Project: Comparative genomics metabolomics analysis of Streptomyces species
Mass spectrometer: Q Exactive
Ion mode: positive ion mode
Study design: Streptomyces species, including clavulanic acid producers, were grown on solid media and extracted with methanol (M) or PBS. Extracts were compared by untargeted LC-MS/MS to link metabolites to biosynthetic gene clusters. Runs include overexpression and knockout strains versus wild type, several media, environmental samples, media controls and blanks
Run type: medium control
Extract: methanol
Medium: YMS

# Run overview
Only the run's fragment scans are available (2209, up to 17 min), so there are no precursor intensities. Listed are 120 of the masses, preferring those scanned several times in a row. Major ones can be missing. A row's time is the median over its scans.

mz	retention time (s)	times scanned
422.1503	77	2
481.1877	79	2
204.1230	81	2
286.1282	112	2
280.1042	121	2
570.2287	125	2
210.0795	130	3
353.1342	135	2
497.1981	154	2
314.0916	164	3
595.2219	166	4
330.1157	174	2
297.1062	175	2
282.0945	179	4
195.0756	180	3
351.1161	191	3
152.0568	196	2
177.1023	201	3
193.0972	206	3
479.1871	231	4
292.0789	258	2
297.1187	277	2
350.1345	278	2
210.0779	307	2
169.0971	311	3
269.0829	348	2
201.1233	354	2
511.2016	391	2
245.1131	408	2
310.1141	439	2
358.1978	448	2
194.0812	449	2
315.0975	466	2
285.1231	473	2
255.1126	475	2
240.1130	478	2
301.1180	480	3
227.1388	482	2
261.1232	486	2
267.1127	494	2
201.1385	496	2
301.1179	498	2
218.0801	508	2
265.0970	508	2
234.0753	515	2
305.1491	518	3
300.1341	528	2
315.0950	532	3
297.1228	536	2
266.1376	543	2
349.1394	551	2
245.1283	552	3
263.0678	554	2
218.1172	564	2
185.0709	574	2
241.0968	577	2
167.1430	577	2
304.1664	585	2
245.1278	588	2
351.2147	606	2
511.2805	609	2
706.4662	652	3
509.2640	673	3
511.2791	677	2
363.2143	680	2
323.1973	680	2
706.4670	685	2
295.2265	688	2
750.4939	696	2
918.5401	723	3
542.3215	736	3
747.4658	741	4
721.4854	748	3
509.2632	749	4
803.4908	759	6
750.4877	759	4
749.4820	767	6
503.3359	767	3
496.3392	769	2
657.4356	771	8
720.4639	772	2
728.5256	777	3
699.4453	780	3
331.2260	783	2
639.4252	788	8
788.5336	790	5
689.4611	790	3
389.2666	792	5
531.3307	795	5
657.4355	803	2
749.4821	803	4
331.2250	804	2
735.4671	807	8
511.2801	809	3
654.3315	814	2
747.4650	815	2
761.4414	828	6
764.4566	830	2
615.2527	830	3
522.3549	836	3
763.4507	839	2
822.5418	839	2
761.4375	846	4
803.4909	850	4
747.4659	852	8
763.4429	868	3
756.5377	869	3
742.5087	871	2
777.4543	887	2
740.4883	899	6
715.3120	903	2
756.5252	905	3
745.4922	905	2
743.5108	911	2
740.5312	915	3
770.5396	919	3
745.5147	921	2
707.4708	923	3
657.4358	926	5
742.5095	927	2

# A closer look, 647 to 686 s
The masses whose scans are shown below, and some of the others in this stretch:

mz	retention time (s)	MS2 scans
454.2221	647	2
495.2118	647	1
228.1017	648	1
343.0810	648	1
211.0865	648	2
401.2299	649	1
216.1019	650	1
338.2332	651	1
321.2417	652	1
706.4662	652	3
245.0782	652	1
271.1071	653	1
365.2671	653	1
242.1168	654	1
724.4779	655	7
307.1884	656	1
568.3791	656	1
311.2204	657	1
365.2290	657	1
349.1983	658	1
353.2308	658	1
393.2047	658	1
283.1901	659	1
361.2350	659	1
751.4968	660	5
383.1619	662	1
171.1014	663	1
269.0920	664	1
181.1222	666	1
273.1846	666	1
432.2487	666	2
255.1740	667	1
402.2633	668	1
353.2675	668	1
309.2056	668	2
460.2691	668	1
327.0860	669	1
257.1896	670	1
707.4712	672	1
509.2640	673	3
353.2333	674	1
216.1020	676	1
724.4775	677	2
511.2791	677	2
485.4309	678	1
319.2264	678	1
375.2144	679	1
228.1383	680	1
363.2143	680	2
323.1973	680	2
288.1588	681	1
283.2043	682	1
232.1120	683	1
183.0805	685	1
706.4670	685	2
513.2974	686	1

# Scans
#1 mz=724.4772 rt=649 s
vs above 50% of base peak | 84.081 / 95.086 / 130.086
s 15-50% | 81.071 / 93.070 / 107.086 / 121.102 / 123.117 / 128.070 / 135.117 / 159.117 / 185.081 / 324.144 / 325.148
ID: Low-mass fragments fit 159.117 C12H15+, 135.117 C10H15+, 130.086 C6H12NO2+, 128.070 C6H10NO2+, 123.117 C9H15+, 121.102 C9H13+, 107.086 C8H11+, 95.086 C7H11+, 93.070 C7H9+, 84.081 C5H10N+. Often a marker: 84.081 (lysine or pipecolate immonium); isomers are possible. Formula candidates: C43H66NO8+ 0.43. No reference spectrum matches.

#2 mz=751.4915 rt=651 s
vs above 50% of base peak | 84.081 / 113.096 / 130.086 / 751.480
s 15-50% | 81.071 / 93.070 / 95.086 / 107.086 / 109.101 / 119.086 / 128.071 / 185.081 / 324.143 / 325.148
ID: Low-mass fragments fit 130.086 C6H12NO2+, 128.071 C6H10NO2+, 119.086 C9H11+, 113.096 C7H13O+, 109.101 C8H13+, 107.086 C8H11+, 95.086 C7H11+, 93.070 C7H9+, 84.081 C5H10N+. Often a marker: 84.081 (lysine or pipecolate immonium); isomers are possible. No formula scored well. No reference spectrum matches.

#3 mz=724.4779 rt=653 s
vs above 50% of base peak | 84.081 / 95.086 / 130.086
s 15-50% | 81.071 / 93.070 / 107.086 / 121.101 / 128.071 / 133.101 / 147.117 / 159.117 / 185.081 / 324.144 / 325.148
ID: Formula candidates: C43H66NO8+ 0.72. If right, neutral C43H65NO8, [M+H]+. Under C43H66NO8+: fragment formulas: 324.144 C16H22NO6+, 185.081 C9H13O4+, 159.117 C12H15+, 147.117 C11H15+, 133.101 C10H13+, 130.086 C6H12NO2+, 128.071 C6H10NO2+, 121.101 C9H13+, 107.086 C8H11+, 95.086 C7H11+, 93.070 C7H9+, 84.081 C5H10N+, 81.071 C6H9+. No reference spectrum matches.

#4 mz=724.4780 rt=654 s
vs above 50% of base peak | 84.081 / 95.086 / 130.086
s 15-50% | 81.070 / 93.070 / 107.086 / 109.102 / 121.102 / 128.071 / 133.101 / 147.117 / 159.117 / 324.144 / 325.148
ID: Formula candidates: C43H66NO8+ 0.74. If right, neutral C43H65NO8, [M+H]+. Under C43H66NO8+: fragments: 324.144 C16H22NO6+, 159.117 C12H15+, 147.117 C11H15+, 133.101 C10H13+, 130.086 C6H12NO2+, 128.071 C6H10NO2+, 121.102 C9H13+, 109.102 C8H13+, 107.086 C8H11+, 95.086 C7H11+, 93.070 C7H9+, 84.081 C5H10N+, 81.070 C6H9+. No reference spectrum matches.

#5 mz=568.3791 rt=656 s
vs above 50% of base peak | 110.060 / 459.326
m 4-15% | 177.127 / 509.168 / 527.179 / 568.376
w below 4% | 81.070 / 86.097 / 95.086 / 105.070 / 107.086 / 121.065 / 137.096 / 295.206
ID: Low-mass fragments fit 110.060 C6H8NO+. Formula candidates: C38H50NO3+ 0.12. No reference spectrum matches.

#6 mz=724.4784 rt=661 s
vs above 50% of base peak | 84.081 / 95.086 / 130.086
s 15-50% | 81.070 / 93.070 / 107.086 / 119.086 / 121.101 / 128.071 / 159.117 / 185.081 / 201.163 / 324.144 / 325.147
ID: Formula candidates: C43H66NO8+ 0.60. If right, neutral C43H65NO8, [M+H]+. Under C43H66NO8+: assigned product ions: 324.144 C16H22NO6+, 201.163 C15H21+, 185.081 C9H13O4+, 159.117 C12H15+, 130.086 C6H12NO2+, 128.071 C6H10NO2+, 121.101 C9H13+, 119.086 C9H11+, 107.086 C8H11+, 95.086 C7H11+, 93.070 C7H9+, 84.081 C5H10N+, 81.070 C6H9+. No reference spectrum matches.

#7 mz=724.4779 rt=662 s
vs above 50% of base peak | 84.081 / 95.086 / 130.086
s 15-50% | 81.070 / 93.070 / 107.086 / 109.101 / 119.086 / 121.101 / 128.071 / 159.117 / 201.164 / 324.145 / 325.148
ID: Formula candidates: C43H66NO8+ 0.75. If right, neutral C43H65NO8, [M+H]+. Under C43H66NO8+: fragments: 324.145 C16H22NO6+, 201.164 C15H21+, 159.117 C12H15+, 130.086 C6H12NO2+, 128.071 C6H10NO2+, 121.101 C9H13+, 119.086 C9H11+, 109.101 C8H13+, 107.086 C8H11+, 95.086 C7H11+, 93.070 C7H9+, 84.081 C5H10N+, 81.070 C6H9+. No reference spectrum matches.

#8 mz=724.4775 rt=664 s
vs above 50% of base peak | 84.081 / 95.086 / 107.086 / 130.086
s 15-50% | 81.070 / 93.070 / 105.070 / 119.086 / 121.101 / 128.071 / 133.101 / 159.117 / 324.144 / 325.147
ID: Formula candidates: C43H66NO8+ 0.66. If right, neutral C43H65NO8, [M+H]+. Under C43H66NO8+: fragments: 324.144 C16H22NO6+, 159.117 C12H15+, 133.101 C10H13+, 130.086 C6H12NO2+, 128.071 C6H10NO2+, 121.101 C9H13+, 119.086 C9H11+, 107.086 C8H11+, 105.070 C8H9+, 95.086 C7H11+, 93.070 C7H9+, 84.081 C5H10N+, 81.070 C6H9+. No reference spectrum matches.

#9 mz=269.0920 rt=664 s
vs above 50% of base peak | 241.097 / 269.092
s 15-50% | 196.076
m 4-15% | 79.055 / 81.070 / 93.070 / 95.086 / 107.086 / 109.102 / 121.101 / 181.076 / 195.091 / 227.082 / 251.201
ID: The ion is C15H13N2O3+. This scan alone may not settle the call.
Assigned peaks:
269.092 C15H13N2O3+ (precursor)
241.097 C14H13N2O2+ (CO lost)
227.082 C13H11N2O2+ (C2H2O lost)
196.076 C13H10NO+ (C2H3NO2 lost)
195.091 C13H11N2+ (C2H2O3 lost)
181.076 C12H9N2+ (C3H4O3 lost)
93.070 C7H9+ (C8H4N2O3 lost)
79.055 C6H7+ (C9H6N2O3 lost)

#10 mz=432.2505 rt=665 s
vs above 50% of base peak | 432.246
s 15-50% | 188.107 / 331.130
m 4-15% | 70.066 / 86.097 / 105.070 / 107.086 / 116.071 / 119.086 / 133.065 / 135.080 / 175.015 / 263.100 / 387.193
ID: Losses from the precursor: C2H7N to 387.193. Low-mass fragments fit 135.080 C9H11O+, 119.086 C9H11+, 116.071 C5H10NO2+, 107.086 C8H11+, 105.070 C8H9+. Formula candidates: C21H39NO6P+ 0.19. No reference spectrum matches.

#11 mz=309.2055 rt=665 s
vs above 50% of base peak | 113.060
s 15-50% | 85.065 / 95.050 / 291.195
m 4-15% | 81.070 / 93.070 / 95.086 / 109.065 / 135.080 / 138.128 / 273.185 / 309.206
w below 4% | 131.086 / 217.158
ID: The ion is C18H29O4+.
Assigned peaks:
309.206 C18H29O4+ (precursor)
291.195 C18H27O3+ (H2O lost)
273.185 C18H25O2+ (2 H2O lost)
135.080 C9H11O+ (C9H18O3 lost)
113.060 C6H9O2+ (C12H20O2 lost)
109.065 C7H9O+
95.086 C7H11+
95.050 C6H7O+
93.070 C7H9+
85.065 C5H9O+
81.070 C6H9+

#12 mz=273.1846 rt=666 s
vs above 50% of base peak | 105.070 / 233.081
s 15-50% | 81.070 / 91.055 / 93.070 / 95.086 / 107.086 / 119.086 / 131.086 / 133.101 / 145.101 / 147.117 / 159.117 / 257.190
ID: The ion is C18H25O2+.
Assigned peaks:
159.117 C12H15+ (C6H10O2 lost)
147.117 C11H15+ (C7H10O2 lost)
145.101 C11H13+ (C7H12O2 lost)
133.101 C10H13+ (C8H12O2 lost)
131.086 C10H11+ (C8H14O2 lost)
119.086 C9H11+ (C9H14O2 lost)
107.086 C8H11+ (C10H14O2 lost)
105.070 C8H9+ (C10H16O2 lost)
95.086 C7H11+ (C11H14O2 lost)
93.070 C7H9+ (C11H16O2 lost)
91.055 C7H7+ (C11H18O2 lost)
81.070 C6H9+ (C12H16O2 lost)

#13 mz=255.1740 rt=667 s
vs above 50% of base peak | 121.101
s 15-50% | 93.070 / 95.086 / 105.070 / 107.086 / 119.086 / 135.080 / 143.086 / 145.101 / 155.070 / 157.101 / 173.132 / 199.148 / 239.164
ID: The ion is C18H23O+. Another ion of the same compound would help confirm this.
Assigned peaks:
199.148 C15H19+ (C3H4O lost)
173.132 C13H17+ (C5H6O lost)
157.101 C12H13+ (C6H10O lost)
145.101 C11H13+ (C7H10O lost)
143.086 C11H11+ (C7H12O lost)
135.080 C9H11O+ (C9H12 lost)
121.101 C9H13+ (C9H10O lost)
119.086 C9H11+ (C9H12O lost)
107.086 C8H11+ (C10H12O lost)
105.070 C8H9+ (C10H14O lost)
95.086 C7H11+ (C11H12O lost)
93.070 C7H9+ (C11H14O lost)

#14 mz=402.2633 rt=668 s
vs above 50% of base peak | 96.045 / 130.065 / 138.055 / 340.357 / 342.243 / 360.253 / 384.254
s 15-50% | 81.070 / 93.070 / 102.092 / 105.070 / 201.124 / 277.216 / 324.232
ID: Level 4: C24H35NO4 | [M+H]+.
Assigned peaks:
384.254 C24H34NO3+ (H2O lost)
360.253 C22H34NO3+ (C2H2O lost)
342.243 C22H32NO2+ (C2H4O2 lost)
277.216 C18H29O2+ (C6H7NO2 lost)
138.055 C7H8NO2+
130.065 C9H8N+
105.070 C8H9+
102.092 C5H12NO+
96.045 C5H6NO+
93.070 C7H9+
81.070 C6H9+

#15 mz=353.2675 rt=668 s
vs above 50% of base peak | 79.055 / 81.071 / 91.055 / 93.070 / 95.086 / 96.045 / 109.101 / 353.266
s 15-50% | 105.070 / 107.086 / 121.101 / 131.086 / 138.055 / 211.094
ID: Low-mass fragments fit 138.055 C7H8NO2+, 131.086 C10H11+, 121.101 C9H13+, 109.101 C8H13+, 107.086 C8H11+, 105.070 C8H9+, 96.045 C5H6NO+, 95.086 C7H11+, 93.070 C7H9+, 91.055 C7H7+. Often a marker: 91.055 (benzyl or tropylium); isomers are possible. No formula scored well. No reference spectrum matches.

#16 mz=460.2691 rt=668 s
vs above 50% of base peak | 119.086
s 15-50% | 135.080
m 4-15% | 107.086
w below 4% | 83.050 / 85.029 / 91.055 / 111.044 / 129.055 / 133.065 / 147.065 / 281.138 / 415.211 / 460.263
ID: Tentative composition C26H38NO6+. This scan alone may not settle the call.
Assigned peaks:
135.080 C9H11O+
119.086 C9H11+
107.086 C8H11+

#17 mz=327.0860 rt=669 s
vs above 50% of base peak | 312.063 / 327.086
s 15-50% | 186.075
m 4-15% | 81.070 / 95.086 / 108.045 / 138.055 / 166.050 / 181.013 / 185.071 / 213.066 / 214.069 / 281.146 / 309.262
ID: Tentative composition C18H15O6+.

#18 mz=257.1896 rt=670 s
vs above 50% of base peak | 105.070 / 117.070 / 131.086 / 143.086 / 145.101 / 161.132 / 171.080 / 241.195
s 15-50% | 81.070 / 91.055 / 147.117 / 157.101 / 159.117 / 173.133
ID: The ion is C18H25O+.
Assigned peaks:
173.133 C13H17+ (C5H8O lost)
171.080 C12H11O+ (C6H14 lost)
161.132 C12H17+ (C6H8O lost)
159.117 C12H15+ (C6H10O lost)
157.101 C12H13+ (C6H12O lost)
147.117 C11H15+ (C7H10O lost)
145.101 C11H13+ (C7H12O lost)
143.086 C11H11+ (C7H14O lost)
131.086 C10H11+ (C8H14O lost)
117.070 C9H9+ (C9H16O lost)
105.070 C8H9+ (C10H16O lost)
91.055 C7H7+ (C11H18O lost)
81.070 C6H9+ (C12H16O lost)

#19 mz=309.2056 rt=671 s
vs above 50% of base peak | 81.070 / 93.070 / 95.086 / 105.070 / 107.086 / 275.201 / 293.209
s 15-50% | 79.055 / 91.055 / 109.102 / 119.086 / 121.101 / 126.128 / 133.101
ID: The ion is C18H29O4+.
Assigned peaks:
133.101 C10H13+ (C8H16O4 lost)
121.101 C9H13+ (C9H16O4 lost)
119.086 C9H11+ (C9H18O4 lost)
109.102 C8H13+
107.086 C8H11+
105.070 C8H9+
95.086 C7H11+
93.070 C7H9+
91.055 C7H7+
81.070 C6H9+
79.055 C6H7+

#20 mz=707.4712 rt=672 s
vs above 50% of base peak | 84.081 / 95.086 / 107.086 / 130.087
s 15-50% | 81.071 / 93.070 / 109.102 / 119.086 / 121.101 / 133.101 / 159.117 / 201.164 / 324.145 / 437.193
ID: Low-mass fragments fit 159.117 C12H15+, 133.101 C10H13+, 130.087 C6H12NO2+, 121.101 C9H13+, 119.086 C9H11+, 109.102 C8H13+, 107.086 C8H11+, 95.086 C7H11+, 93.070 C7H9+. No formula scored well. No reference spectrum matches.

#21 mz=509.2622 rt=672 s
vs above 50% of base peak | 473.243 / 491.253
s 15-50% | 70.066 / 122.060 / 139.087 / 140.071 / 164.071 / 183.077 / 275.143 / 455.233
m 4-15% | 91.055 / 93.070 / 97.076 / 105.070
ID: C29H37N2O6+; most likely C29H36N2O6 as [M+H]+. No structure assigned. Likely class: Prenol lipids.
Assigned peaks:
473.243 C29H33N2O4+ (2 H2O lost)
455.233 C29H31N2O3+ (3 H2O lost)
275.143 C20H19O+
183.077 C8H11N2O3+
164.071 C9H10NO2+
140.071 C7H10NO2+
139.087 C7H11N2O+
122.060 C7H8NO+
105.070 C8H9+
97.076 C5H9N2+
93.070 C7H9+
91.055 C7H7+
70.066 C4H8N+

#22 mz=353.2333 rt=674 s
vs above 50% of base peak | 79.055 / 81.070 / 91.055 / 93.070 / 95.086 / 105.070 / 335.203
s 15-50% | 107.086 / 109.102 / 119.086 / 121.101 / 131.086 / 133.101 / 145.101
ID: Low-mass fragments fit 145.101 C11H13+, 133.101 C10H13+, 131.086 C10H11+, 121.101 C9H13+, 119.086 C9H11+, 109.102 C8H13+, 107.086 C8H11+, 105.070 C8H9+, 95.086 C7H11+, 93.070 C7H9+, 91.055 C7H7+, 81.070 C6H9+. Often a marker: 91.055 (benzyl or tropylium); isomers are possible. No formula scored well. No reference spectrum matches.

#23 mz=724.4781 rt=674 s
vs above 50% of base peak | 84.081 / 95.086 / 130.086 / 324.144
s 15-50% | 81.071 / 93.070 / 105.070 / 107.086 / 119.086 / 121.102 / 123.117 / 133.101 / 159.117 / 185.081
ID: Low-mass fragments fit 159.117 C12H15+, 133.101 C10H13+, 130.086 C6H12NO2+, 123.117 C9H15+, 121.102 C9H13+, 119.086 C9H11+, 107.086 C8H11+, 105.070 C8H9+, 95.086 C7H11+, 93.070 C7H9+. No formula scored well. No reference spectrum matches.

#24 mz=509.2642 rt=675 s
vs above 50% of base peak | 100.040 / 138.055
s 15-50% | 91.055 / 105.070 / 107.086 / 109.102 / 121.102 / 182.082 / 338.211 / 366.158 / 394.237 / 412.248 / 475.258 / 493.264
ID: C29H37N2O6+; most likely C29H36N2O6 as [M+H]+. No structure assigned.
Assigned peaks:
412.248 C25H34NO4+ (C4H3NO2 lost)
394.237 C25H32NO3+ (C4H5NO3 lost)
366.158 C21H22N2O4+•
338.211 C22H28NO2+ (C7H9NO4 lost)
182.082 C9H12NO3+
138.055 C7H8NO2+
121.102 C9H13+
109.102 C8H13+
107.086 C8H11+
105.070 C8H9+
100.040 C4H6NO2+
91.055 C7H7+

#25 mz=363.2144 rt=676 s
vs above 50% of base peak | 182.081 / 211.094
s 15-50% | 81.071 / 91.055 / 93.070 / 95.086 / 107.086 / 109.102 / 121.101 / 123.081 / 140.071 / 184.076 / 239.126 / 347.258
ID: Low-mass fragments fit 140.071 C7H10NO2+, 123.081 C8H11O+, 121.101 C9H13+, 109.102 C8H13+, 107.086 C8H11+, 95.086 C7H11+, 93.070 C7H9+, 91.055 C7H7+. Often a marker: 91.055 (benzyl or tropylium); isomers are possible. No formula scored well. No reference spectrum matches.

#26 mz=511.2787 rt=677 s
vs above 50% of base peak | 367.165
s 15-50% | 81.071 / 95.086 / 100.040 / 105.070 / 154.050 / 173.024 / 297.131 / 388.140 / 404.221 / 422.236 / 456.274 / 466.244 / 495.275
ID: C29H39N2O6+; most likely C29H38N2O6 as [M+H]+. No structure assigned. This scan alone may not settle the call.
Assigned peaks:
456.274 C27H38NO5+ (C2HNO lost)
422.236 C29H30N2O+•
404.221 C23H32O6+•
367.165 C21H23N2O4+ (C8H16O2 lost)
154.050 C7H8NO3+
105.070 C8H9+
100.040 C4H6NO2+
95.086 C7H11+
81.071 C6H9+

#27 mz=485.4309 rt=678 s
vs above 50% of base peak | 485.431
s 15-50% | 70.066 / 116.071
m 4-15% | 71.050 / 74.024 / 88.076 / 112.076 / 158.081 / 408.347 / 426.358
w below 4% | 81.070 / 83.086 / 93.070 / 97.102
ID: Losses from the precursor: C3H9N to 426.358. Low-mass fragments fit 158.081 C7H12NO3+, 116.071 C5H10NO2+, 112.076 C6H10NO+, 97.102 C7H13+, 88.076 C4H10NO+. No formula scored well. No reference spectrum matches.

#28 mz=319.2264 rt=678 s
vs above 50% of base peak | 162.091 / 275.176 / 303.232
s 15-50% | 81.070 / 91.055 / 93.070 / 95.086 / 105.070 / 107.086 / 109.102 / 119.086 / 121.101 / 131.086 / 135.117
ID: C20H31O3+; most likely C20H30O3 as [M+H]+. No structure assigned.
Assigned peaks:
135.117 C10H15+ (C10H16O3 lost)
131.086 C10H11+ (C10H20O3 lost)
121.101 C9H13+ (C11H18O3 lost)
119.086 C9H11+
109.102 C8H13+
107.086 C8H11+
105.070 C8H9+
95.086 C7H11+
93.070 C7H9+
91.055 C7H7+
81.070 C6H9+

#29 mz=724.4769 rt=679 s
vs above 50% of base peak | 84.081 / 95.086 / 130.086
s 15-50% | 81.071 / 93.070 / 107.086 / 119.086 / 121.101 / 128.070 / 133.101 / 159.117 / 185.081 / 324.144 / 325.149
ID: Low-mass fragments fit 159.117 C12H15+, 133.101 C10H13+, 130.086 C6H12NO2+, 128.070 C6H10NO2+, 121.101 C9H13+, 119.086 C9H11+, 107.086 C8H11+, 95.086 C7H11+, 93.070 C7H9+, 84.081 C5H10N+. Often a marker: 84.081 (lysine or pipecolate immonium); isomers are possible. Formula candidates: C43H66NO8+ 0.16. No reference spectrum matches.

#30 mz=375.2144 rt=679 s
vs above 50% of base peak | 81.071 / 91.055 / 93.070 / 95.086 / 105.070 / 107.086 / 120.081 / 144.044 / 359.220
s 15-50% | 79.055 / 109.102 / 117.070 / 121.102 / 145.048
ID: Low-mass fragments fit 144.044 C9H6NO+, 121.102 C9H13+, 120.081 C8H10N+, 117.070 C9H9+, 109.102 C8H13+, 107.086 C8H11+, 105.070 C8H9+, 95.086 C7H11+, 93.070 C7H9+, 91.055 C7H7+. Often a marker: 120.081 (phenylalanine immonium), 91.055 (benzyl or tropylium); isomers are possible. No formula scored well. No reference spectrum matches.

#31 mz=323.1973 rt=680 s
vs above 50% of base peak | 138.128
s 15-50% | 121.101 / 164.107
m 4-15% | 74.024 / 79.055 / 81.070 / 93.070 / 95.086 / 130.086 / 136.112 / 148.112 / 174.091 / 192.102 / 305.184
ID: Tentative composition C17H27N2O4+.
Assigned peaks:
192.102 C11H14NO2+ (C6H13NO2 lost)
174.091 C11H12NO+ (C6H15NO3 lost)
164.107 C10H14NO+ (C7H13NO3 lost)
148.112 C10H14N+ (C7H13NO4 lost)
138.128 C9H16N+ (C8H11NO4 lost)
136.112 C9H14N+ (C8H13NO4 lost)
130.086 C6H12NO2+ (C11H15NO2 lost)
121.101 C9H13+
95.086 C7H11+
93.070 C7H9+
81.070 C6H9+
79.055 C6H7+
74.024 C2H4NO2+

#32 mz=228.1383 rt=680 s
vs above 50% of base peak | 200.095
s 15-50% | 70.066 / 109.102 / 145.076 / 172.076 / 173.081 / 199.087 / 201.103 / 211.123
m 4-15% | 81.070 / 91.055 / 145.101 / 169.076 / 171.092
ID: Tentative composition C15H18NO+. Another ion of the same compound would help confirm this. Some main peaks are unassigned, so the spectrum may be mixed.

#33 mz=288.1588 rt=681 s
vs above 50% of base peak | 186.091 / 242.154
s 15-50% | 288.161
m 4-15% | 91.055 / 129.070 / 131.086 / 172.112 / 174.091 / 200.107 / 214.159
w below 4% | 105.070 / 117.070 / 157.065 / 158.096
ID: C17H22NO3+; most likely C17H21NO3 as [M+H]+. No structure assigned. Likely class: Carboxylic acids and derivatives.
Assigned peaks:
288.161 C17H22NO3+ (precursor)
242.154 C16H20NO+ (CH2O2 lost)
214.159 C15H20N+ (C2H2O3 lost)
200.107 C13H14NO+ (C4H8O2 lost)
186.091 C12H12NO+ (C5H10O2 lost)
174.091 C11H12NO+ (C6H10O2 lost)
172.112 C12H14N+ (C5H8O3 lost)
131.086 C10H11+ (C7H11NO3 lost)
129.070 C10H9+ (C7H13NO3 lost)
91.055 C7H7+ (C10H15NO3 lost)

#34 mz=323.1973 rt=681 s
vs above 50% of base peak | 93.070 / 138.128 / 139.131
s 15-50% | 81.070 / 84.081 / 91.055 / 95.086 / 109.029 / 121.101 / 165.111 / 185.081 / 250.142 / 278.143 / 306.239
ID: Low-mass fragments fit 138.128 C9H16N+, 121.101 C9H13+, 109.029 C6H5O2+, 95.086 C7H11+, 93.070 C7H9+, 91.055 C7H7+, 84.081 C5H10N+, 81.070 C6H9+. Often a marker: 91.055 (benzyl or tropylium), 84.081 (lysine or pipecolate immonium); isomers are possible. No formula scored well. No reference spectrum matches.

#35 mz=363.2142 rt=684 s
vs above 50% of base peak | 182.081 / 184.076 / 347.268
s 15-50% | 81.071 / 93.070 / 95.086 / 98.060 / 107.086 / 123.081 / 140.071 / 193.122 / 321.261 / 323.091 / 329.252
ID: Low-mass fragments fit 140.071 C7H10NO2+, 123.081 C8H11O+, 107.086 C8H11+, 98.060 C5H8NO+, 95.086 C7H11+, 93.070 C7H9+. No formula scored well. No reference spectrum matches.

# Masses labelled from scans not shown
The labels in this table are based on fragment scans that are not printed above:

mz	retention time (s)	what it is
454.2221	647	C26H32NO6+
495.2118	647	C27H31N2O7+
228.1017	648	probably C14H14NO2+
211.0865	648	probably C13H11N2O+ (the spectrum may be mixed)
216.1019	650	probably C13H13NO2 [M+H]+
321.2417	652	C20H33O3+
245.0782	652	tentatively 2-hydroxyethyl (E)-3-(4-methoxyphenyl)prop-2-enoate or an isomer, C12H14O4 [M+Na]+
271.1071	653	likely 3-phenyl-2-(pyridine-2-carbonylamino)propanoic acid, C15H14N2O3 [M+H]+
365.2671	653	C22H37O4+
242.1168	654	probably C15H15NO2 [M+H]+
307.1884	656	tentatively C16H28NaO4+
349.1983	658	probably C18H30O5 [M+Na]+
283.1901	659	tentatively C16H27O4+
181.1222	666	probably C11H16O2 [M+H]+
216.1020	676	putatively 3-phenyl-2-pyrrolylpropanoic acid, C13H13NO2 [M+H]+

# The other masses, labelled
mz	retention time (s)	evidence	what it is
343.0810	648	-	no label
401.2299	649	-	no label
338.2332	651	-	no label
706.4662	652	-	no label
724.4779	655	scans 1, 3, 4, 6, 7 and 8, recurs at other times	no label (perhaps background, or a peak's tail)
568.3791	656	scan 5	no label
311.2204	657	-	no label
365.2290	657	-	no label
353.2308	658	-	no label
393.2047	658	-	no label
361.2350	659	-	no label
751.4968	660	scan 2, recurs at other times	no label (perhaps background, or a peak's tail)
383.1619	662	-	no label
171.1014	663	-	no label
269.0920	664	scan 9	probably C15H13N2O3+
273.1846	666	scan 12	C18H25O2+
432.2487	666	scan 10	no label
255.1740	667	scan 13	probably C18H23O+
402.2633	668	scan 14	probably C24H35NO4 [M+H]+
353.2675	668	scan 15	no label
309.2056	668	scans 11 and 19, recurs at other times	C18H29O4+ (perhaps background, or a peak's tail)
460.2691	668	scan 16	tentatively C26H38NO6+
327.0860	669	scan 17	tentatively C18H15O6+
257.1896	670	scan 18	C18H25O+
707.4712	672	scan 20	no label
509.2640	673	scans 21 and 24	probably C29H36N2O6 [M+H]+
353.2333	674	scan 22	no label
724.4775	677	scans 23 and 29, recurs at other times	no label (perhaps background, or a peak's tail)
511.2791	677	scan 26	probably C29H38N2O6 [M+H]+
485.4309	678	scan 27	no label
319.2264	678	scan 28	probably C20H30O3 [M+H]+
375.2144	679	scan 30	no label
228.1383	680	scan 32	tentatively C15H18NO+ (the spectrum may be mixed)
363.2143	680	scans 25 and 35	no label
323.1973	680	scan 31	tentatively C17H27N2O4+
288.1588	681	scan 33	probably C17H21NO3 [M+H]+
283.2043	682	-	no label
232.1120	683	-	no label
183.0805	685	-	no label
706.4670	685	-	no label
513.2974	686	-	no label